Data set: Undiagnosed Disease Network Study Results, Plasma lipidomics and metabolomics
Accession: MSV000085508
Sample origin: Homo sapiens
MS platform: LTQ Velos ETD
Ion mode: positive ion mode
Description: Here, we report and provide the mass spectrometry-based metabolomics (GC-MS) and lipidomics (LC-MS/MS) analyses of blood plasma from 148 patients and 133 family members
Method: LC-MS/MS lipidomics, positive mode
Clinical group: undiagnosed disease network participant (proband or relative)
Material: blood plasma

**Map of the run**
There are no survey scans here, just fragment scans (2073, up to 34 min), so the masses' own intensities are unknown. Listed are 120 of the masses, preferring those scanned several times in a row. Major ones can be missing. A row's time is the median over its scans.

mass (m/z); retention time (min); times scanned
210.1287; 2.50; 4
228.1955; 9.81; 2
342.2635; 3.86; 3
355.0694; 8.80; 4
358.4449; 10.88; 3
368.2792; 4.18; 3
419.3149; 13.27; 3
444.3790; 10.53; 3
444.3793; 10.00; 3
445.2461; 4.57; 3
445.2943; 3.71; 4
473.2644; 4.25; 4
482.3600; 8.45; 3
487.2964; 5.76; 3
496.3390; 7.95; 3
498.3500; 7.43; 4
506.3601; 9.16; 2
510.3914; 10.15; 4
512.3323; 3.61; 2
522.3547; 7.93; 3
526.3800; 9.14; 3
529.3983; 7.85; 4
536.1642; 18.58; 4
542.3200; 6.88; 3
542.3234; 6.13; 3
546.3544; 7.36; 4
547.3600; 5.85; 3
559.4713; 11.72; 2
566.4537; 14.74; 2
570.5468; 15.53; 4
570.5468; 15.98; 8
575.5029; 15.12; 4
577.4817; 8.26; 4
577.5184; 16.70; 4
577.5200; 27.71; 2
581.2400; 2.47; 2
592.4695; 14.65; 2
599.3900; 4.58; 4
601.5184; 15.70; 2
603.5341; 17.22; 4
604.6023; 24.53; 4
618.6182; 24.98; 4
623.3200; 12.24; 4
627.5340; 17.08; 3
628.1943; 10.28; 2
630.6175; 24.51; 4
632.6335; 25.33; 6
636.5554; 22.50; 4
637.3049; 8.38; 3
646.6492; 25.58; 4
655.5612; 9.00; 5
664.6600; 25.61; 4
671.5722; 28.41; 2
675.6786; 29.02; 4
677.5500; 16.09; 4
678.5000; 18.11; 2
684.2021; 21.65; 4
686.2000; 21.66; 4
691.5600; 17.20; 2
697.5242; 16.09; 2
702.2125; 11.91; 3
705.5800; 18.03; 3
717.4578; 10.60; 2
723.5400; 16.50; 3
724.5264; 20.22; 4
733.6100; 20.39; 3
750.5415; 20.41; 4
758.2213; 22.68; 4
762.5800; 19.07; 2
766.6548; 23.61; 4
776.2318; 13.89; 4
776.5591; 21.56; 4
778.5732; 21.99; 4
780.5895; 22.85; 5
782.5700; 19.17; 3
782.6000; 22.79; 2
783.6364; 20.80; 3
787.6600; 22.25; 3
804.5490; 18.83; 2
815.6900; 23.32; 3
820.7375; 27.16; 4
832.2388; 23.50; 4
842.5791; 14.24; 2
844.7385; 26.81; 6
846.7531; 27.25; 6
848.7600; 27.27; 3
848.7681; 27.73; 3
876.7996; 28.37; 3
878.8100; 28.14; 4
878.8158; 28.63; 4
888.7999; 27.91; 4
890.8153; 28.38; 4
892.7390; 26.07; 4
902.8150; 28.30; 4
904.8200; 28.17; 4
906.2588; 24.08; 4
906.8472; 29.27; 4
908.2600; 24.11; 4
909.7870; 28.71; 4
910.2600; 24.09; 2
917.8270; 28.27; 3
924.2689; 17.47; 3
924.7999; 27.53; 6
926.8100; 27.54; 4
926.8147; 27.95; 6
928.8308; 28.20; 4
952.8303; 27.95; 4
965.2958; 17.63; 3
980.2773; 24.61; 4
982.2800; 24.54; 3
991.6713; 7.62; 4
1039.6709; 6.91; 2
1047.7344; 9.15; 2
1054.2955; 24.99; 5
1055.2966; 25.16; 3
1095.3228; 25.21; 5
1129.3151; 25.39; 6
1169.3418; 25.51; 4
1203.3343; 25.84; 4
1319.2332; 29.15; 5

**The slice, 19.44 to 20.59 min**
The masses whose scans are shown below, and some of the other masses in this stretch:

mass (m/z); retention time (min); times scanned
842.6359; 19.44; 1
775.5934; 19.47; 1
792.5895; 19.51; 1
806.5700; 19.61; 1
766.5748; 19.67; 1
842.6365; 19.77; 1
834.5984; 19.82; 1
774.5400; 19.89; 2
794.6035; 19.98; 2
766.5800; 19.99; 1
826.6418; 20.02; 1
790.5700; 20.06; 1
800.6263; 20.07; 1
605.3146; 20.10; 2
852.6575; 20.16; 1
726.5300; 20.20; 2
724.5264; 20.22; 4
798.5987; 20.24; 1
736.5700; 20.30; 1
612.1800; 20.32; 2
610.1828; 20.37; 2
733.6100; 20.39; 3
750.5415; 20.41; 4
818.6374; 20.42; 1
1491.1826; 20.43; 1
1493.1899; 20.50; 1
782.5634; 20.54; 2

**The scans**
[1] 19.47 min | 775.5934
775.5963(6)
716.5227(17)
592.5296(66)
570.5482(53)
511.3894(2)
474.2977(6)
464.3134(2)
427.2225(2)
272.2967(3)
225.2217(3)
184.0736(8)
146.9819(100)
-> Ion formula probably C42H84N2O8P+. A better scan would help confirm this. Estimated probability 0.67.

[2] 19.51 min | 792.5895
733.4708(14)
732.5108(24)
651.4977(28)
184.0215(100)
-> Ion formula probably C46H83NO7P+. A better scan would help confirm this. Much of the strong signal is not assigned to this ion.

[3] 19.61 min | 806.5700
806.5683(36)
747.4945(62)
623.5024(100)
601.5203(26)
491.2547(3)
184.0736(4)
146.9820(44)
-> Probably PC 36:3, C44H82NO8P, as [M+Na]+. Estimated probability 0.84.

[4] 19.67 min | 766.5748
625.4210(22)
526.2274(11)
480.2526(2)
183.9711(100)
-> The ion is C44H81NO7P+. A better scan would help confirm this. Much of the strong signal is not assigned to this ion.

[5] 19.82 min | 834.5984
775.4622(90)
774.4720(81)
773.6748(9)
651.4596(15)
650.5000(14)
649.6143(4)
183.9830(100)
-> Ion formula probably C48H85NO8P+. A better scan would help confirm this. Much of the strong signal is not assigned to this ion.

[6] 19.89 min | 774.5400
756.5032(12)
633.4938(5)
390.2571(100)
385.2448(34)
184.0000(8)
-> Ion formula probably C45H77NO7P+. A better scan would help confirm this. Estimated probability 0.52.

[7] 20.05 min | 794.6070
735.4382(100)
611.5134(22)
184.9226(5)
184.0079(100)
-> The ion is C46H85NO7P+. A better scan would help confirm this.

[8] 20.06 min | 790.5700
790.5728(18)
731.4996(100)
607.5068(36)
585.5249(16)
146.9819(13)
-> Ion C44H82NNaO7P+, likely [M+Na]+ of C44H82NO7P; structure open. Estimated probability 0.77. Class: Glycerophospholipids.

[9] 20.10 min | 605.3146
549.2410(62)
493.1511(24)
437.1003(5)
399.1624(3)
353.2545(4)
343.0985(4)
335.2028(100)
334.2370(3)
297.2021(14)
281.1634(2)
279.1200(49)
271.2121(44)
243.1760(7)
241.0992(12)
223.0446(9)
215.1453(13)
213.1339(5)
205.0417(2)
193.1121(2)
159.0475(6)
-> The ion is C33H51O6P2+. A better scan would help confirm this.

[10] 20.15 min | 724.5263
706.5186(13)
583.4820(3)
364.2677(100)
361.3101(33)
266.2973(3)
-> Ion formula probably C41H75NO7P+.

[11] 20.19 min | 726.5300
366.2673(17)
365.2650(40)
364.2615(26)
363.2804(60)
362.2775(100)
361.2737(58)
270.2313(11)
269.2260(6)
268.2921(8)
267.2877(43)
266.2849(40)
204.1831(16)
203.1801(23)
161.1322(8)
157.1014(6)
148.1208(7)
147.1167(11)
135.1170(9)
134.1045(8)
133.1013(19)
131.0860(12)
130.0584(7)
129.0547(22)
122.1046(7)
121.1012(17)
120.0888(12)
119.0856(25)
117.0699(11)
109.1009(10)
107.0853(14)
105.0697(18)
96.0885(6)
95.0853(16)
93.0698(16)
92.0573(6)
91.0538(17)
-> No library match. Formula: undetermined. Low-mass fragments fit 133.1013 C10H13+, 129.0547 C6H9O3+, 121.1012 C9H13+, 119.0856 C9H11+, 105.0697 C8H9+.

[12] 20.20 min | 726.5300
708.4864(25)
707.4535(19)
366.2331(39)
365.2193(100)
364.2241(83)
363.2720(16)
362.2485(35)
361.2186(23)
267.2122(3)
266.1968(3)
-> Ion formula probably C41H75NO7P+. What was isolated is the M+2 isotope of that ion.

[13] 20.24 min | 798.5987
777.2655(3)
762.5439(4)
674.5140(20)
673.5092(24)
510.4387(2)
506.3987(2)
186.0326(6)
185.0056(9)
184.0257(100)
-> Ion formula probably C45H85NO8P+. A better scan would help confirm this.

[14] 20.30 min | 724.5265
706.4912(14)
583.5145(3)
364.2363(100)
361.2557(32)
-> Ion formula probably C41H75NO7P+. A better scan would help confirm this. Estimated probability 0.81.

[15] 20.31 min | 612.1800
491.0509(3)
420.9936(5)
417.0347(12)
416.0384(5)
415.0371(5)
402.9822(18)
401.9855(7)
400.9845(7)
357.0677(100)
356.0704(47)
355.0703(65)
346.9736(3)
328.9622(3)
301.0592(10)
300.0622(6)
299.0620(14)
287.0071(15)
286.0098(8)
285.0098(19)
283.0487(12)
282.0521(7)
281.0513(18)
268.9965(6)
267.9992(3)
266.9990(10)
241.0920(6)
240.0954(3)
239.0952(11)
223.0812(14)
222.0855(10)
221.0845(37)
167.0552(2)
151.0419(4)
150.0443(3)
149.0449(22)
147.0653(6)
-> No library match. Formula: undetermined. Low-mass fragments fit 149.0449 C5H9O5+, 147.0653 C6H11O4+.

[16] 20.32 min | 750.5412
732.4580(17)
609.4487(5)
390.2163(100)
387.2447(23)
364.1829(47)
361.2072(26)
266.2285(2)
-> Ion formula probably C43H77NO7P+. A better scan would help confirm this. Estimated probability 0.79.

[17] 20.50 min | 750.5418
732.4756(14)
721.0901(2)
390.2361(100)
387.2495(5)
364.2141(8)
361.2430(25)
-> The ion is C43H77NO7P+. A better scan would help confirm this. Estimated probability 0.92.

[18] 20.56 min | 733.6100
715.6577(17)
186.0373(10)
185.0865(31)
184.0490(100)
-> Ion formula probably C42H86O7P+. Estimated probability 0.64.

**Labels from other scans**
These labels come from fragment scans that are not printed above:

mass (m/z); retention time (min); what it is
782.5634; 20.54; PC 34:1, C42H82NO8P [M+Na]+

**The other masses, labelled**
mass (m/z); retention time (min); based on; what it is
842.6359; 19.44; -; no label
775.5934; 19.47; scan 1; tentatively C42H84N2O8P+
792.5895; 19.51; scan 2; tentatively C46H83NO7P+ (the spectrum may be mixed)
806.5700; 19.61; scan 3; likely PC 36:3, C44H82NO8P [M+Na]+
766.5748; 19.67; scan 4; probably C44H81NO7P+ (the spectrum may be mixed)
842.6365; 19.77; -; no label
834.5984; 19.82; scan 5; tentatively C48H85NO8P+ (the spectrum may be mixed)
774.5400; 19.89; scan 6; tentatively C45H77NO7P+
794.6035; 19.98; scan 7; probably C46H85NO7P+
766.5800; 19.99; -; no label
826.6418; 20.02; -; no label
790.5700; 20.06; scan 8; probably C44H82NO7P [M+Na]+
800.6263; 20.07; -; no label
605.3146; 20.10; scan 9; probably C33H51O6P2+
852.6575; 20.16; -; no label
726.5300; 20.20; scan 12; perhaps an isotope peak of C41H75NO7P+
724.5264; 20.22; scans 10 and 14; tentatively C41H75NO7P+
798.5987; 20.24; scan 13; tentatively C45H85NO8P+
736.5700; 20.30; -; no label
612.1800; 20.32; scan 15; no label
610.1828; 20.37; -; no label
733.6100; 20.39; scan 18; tentatively C42H86O7P+
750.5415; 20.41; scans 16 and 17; tentatively C43H77NO7P+
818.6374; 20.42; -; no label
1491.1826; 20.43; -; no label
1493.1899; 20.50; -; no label